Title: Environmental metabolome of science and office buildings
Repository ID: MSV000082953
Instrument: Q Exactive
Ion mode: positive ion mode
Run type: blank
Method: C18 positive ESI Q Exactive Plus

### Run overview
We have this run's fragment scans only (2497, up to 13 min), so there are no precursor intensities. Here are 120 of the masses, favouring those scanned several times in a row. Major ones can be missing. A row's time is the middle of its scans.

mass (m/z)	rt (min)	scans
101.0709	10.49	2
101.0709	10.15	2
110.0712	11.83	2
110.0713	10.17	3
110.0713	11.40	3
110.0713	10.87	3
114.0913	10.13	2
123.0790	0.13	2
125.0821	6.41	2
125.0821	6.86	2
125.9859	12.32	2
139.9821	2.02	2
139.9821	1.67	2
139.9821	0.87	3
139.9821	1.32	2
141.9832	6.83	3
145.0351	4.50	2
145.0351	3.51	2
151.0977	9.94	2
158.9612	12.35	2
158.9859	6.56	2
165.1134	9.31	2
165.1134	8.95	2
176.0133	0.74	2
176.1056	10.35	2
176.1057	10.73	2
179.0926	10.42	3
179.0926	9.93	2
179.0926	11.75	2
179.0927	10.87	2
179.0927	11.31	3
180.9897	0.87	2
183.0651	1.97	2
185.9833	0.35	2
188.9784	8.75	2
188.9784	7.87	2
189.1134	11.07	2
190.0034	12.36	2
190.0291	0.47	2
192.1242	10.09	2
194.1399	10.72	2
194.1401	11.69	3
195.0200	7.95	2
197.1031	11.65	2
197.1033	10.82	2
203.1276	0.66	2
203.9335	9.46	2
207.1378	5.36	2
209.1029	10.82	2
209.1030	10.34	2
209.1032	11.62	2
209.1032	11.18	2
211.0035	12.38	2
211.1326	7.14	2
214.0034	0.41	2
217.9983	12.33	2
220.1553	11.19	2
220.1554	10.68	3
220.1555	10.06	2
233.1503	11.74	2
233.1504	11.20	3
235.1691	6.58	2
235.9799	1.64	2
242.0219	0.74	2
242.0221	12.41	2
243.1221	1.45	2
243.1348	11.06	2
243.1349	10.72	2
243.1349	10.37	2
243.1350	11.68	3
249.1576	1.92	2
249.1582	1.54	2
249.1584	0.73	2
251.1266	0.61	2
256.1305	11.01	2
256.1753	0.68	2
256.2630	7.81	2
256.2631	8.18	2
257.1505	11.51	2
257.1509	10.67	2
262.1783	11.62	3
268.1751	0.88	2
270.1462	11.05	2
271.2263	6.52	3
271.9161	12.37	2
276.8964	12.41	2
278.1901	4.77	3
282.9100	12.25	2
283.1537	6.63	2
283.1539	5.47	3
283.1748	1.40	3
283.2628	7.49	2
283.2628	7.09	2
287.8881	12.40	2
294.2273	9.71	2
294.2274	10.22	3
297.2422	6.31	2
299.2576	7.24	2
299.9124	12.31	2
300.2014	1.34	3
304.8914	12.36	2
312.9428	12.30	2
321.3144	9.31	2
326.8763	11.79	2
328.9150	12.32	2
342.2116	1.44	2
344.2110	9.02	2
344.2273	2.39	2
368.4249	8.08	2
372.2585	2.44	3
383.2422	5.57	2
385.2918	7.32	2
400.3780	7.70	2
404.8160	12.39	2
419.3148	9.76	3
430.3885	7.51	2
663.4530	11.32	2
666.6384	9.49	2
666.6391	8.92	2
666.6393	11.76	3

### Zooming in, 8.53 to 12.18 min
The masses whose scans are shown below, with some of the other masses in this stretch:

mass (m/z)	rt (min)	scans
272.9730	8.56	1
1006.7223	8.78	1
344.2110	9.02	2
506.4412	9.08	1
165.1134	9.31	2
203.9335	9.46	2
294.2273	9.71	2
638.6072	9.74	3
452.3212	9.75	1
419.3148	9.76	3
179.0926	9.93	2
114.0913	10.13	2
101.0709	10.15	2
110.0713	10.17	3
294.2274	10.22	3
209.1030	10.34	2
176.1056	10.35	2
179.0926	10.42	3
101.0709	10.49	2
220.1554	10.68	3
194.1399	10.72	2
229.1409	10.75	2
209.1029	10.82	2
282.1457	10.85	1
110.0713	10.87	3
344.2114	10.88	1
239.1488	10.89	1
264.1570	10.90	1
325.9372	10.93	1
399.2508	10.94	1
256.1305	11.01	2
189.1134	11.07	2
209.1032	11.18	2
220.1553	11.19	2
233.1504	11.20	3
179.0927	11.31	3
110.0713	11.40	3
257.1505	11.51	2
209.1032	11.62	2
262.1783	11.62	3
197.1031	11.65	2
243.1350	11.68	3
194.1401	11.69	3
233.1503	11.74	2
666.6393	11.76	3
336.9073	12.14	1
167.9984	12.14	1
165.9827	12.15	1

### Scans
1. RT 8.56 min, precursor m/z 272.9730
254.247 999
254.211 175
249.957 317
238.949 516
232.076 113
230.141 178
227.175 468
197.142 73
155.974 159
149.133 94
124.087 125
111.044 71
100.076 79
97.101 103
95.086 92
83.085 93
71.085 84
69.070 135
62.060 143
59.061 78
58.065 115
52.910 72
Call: Small ions: 71.085 C5H11+, 69.070 C5H9+, 62.060 C2H8NO+, 59.061 C2H7N2+, 58.065 C3H8N+. Formula: undetermined. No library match.

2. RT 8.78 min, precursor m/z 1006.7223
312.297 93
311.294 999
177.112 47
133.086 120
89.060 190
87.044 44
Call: C50H104NO18+; most likely C50H100O18 as [M+NH4]+. No structure assigned. (p = 0.93).
Assigned peaks: 87.044 C4H7O2+ | 89.060 C4H9O2+ | 133.086 C6H13O3+ | 177.112 C8H17O4+ | 311.294 C20H39O2+
Candidates for C50H100O18 [M+NH4]+, with the chance of each: 21% CCCCCCCCCCCCCCCCCC(=O)OCCOCCOCCOCCOCCOCCOCCOCCOCCOCCOCCOCCOCCOCCOCCOCCO (in silico) | 79% none of these

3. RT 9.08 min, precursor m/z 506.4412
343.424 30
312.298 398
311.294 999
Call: Ion formula probably C28H60NO6+. Some main peaks are unassigned, so the spectrum may be mixed.

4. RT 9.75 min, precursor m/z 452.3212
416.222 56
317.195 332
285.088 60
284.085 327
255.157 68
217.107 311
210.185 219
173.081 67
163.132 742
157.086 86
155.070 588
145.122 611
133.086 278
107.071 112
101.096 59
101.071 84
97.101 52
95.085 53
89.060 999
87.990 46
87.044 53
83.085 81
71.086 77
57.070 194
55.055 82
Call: Ion formula C22H46NO8+; adduct and structure open. (p = 0.99).
Assigned peaks: 55.055 C4H7+ | 57.070 C4H9+ | 71.086 C5H11+ | 83.085 C6H11+ | 87.044 C4H7O2+ | 89.060 C4H9O2+ | 95.085 C7H11+ | 97.101 C7H13+ | 101.096 C6H13O+ | 107.071 C4H11O3+ | 133.086 C6H13O3+ | 145.122 C8H17O2+ | 155.070 C8H11O3+ | 157.086 C8H13O3+ | 163.132 C8H19O3+ | 173.081 C8H13O4+ | 210.185 C13H24NO+ | 217.107 C10H17O5+

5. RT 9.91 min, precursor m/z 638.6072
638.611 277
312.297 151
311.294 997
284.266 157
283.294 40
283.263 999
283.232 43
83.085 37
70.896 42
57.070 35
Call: Ion formula probably C40H80NO4+. (p = 0.85).
Assigned peaks: 283.263 C18H35O2+ | 311.294 C20H39O2+ | 638.611 C40H80NO4+ precursor

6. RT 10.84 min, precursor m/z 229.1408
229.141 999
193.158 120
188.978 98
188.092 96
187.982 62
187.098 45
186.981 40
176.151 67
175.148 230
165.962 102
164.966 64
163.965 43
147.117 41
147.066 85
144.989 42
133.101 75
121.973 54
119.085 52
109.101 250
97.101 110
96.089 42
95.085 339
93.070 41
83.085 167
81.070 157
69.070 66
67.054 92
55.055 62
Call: Formula: undetermined. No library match.

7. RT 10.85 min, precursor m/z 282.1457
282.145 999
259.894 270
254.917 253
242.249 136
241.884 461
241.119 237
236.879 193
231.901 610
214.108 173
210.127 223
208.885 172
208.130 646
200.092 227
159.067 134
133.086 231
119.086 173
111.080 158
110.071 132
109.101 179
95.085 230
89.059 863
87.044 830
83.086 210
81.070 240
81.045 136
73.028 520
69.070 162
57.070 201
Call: Ion formula probably C13H20N3O4+. This spectrum alone may not be enough to confirm it. (p = 0.51).
Assigned peaks: 57.070 C4H9+ | 69.070 C5H9+ | 73.028 C3H5O2+ | 81.045 C4H5N2+ | 81.070 C6H9+ | 83.086 C6H11+ | 87.044 C4H7O2+ | 89.059 C4H9O2+ | 95.085 C7H11+ | 109.101 C8H13+ | 110.071 C5H8N3+ | 111.080 C7H11O+ | 119.086 C9H11+ | 133.086 C6H13O3+ | 200.092 C9H14NO4+ (loss of C4H6N2) | 214.108 C10H16NO4+ (loss of C3H4N2) | 241.119 C11H17N2O4+ (loss of C2H3N) | 282.145 C13H20N3O4+ precursor

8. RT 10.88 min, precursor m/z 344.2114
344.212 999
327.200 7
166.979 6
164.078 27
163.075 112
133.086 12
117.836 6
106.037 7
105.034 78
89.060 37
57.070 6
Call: Small ions: 133.086 C6H13O3+, 89.060 C4H9O2+, 57.070 C4H9+. Formula: undetermined. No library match.

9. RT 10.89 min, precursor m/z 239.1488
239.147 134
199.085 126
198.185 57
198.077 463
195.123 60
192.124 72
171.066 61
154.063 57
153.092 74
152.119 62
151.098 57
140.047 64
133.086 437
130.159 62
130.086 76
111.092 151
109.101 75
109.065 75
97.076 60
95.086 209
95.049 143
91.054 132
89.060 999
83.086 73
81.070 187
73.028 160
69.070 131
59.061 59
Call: [M+H]+ of C10H22O6; best candidate, uncertain: pentaethylene glycol, OCCOCCOCCOCCOCCO. (p = 0.51). Likely class: Organooxygen compounds.
Assigned peaks: 69.070 C5H9+ | 73.028 C3H5O2+ | 81.070 C6H9+ | 83.086 C6H11+ | 89.060 C4H9O2+ | 91.054 C7H7+ | 95.049 C6H7O+ | 95.086 C7H11+ | 109.065 C7H9O+ | 109.101 C8H13+ | 133.086 C6H13O3+ | 153.092 C9H13O2+ | 195.123 C8H19O5+ (loss of C2H4O) | 239.147 C10H23O6+ precursor
Candidates for C10H22O6 [M+H]+, with the chance of each: 51% pentaethylene glycol, OCCOCCOCCOCCOCCO | 49% none of these

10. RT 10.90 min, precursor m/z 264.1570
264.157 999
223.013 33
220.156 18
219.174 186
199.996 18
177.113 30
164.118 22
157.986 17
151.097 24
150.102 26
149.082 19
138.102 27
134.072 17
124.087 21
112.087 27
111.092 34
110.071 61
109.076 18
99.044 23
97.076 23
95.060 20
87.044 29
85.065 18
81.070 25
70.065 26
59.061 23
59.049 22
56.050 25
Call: Small ions: 151.097 C7H11N4+, 149.082 C7H9N4+, 112.087 C5H10N3+, 111.092 C6H11N2+, 99.044 C5H7O2+, 97.076 C5H9N2+, 87.044 C4H7O2+, 85.065 C5H9O+, 81.070 C6H9+, 70.065 C4H8N+, 59.061 C2H7N2+, 59.049 C3H7O+, 56.050 C3H6N+. Formula: undetermined. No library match.

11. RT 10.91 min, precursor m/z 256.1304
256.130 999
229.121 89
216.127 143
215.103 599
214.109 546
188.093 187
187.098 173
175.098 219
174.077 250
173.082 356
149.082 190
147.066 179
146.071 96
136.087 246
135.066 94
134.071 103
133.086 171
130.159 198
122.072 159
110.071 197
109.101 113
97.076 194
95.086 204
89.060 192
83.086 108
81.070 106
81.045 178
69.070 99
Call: Precursor loses HCN to 229.121. Small ions: 174.077 C8H8N5+, 173.082 C9H9N4+, 149.082 C7H9N4+, 147.066 C7H7N4+, 136.087 C7H10N3+, 135.066 C6H7N4+, 134.071 C7H8N3+, 133.086 C6H13O3+, 130.159 C8H20N+, 110.071 C5H8N3+, 109.101 C8H13+, 97.076 C5H9N2+, 95.086 C7H11+, 89.060 C4H9O2+, 83.086 C6H11+, 81.070 C6H9+, 81.045 C4H5N2+, 69.070 C5H9+. Formula: undetermined. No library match.

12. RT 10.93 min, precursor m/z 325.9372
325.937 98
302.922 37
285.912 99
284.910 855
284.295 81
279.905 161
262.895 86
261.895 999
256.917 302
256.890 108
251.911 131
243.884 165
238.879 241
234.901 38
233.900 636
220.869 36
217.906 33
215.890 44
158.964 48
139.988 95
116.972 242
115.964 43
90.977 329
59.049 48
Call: Likely inorganic or metal-containing ion. (p = 0.80)

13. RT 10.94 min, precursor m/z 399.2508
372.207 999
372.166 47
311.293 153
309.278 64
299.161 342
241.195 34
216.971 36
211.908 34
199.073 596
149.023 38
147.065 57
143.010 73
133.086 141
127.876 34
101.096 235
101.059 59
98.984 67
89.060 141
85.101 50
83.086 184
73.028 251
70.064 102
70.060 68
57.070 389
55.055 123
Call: Small ions: 147.065 C6H11O4+, 133.086 C6H13O3+, 101.096 C6H13O+, 101.059 C5H9O2+, 89.060 C4H9O2+, 85.101 C6H13+, 83.086 C6H11+, 73.028 C3H5O2+, 57.070 C4H9+, 55.055 C4H7+. Formula: undetermined. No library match.

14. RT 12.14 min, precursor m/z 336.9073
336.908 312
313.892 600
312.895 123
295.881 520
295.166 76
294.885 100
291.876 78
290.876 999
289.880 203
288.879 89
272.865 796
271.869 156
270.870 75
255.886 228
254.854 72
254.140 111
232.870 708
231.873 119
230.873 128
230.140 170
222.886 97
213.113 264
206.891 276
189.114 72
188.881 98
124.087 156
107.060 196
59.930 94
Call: Likely inorganic or metal-containing ion. (p = 0.80)

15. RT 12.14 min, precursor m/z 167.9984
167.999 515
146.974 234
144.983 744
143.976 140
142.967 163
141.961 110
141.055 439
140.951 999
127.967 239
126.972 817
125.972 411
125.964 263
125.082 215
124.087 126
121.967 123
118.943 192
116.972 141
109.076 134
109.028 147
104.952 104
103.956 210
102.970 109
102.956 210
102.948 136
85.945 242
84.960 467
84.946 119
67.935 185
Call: Likely inorganic or metal-containing ion. (p = 0.80)

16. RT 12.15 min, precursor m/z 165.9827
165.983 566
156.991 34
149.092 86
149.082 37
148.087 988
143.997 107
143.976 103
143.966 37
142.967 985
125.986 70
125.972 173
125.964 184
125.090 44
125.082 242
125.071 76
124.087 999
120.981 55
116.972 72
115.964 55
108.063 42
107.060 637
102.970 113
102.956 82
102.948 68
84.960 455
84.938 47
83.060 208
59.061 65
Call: Likely inorganic or metal-containing ion. A better scan would help confirm this. (p = 0.78)

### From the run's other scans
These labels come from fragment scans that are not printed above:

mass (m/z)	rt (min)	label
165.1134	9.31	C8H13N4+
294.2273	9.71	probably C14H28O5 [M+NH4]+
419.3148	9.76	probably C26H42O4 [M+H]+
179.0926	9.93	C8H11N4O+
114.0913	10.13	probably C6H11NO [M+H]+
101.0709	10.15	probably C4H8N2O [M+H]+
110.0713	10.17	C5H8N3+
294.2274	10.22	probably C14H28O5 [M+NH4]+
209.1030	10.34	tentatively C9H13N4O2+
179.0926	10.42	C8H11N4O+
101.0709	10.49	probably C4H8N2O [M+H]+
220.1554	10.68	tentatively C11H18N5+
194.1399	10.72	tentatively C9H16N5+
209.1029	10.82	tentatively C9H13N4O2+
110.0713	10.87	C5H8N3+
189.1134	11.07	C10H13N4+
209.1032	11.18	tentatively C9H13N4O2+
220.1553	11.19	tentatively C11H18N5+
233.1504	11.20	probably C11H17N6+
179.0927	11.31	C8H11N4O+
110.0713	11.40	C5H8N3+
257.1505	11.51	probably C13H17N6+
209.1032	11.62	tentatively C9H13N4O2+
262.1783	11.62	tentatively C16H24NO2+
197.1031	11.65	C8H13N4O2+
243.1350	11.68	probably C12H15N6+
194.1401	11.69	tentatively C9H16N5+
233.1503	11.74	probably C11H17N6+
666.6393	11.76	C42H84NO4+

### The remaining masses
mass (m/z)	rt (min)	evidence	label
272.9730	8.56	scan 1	unknown
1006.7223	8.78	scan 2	probably C50H100O18 [M+NH4]+, in a PEG-type series, so probably a contaminant
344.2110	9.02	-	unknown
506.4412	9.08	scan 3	tentatively C28H60NO6+ (the spectrum may be mixed)
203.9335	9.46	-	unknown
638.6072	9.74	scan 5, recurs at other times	tentatively C40H80NO4+ (perhaps background, or a peak's tail)
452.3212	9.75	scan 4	C22H46NO8+
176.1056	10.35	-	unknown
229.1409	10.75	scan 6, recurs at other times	unknown (perhaps background, or a peak's tail)
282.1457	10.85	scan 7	tentatively C13H20N3O4+
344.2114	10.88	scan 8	unknown
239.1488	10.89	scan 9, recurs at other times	tentatively pentaethylene glycol, C10H22O6 [M+H]+, usually a lab contaminant (perhaps background, or a peak's tail)
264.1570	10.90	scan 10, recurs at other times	unknown (perhaps background, or a peak's tail)
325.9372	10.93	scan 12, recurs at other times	probably an inorganic or metal-containing ion (perhaps background, or a peak's tail)
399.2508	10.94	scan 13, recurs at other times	unknown (perhaps background, or a peak's tail)
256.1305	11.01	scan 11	unknown
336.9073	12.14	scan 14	probably an inorganic or metal-containing ion
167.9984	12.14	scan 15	probably an inorganic or metal-containing ion
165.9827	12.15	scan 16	probably an inorganic or metal-containing ion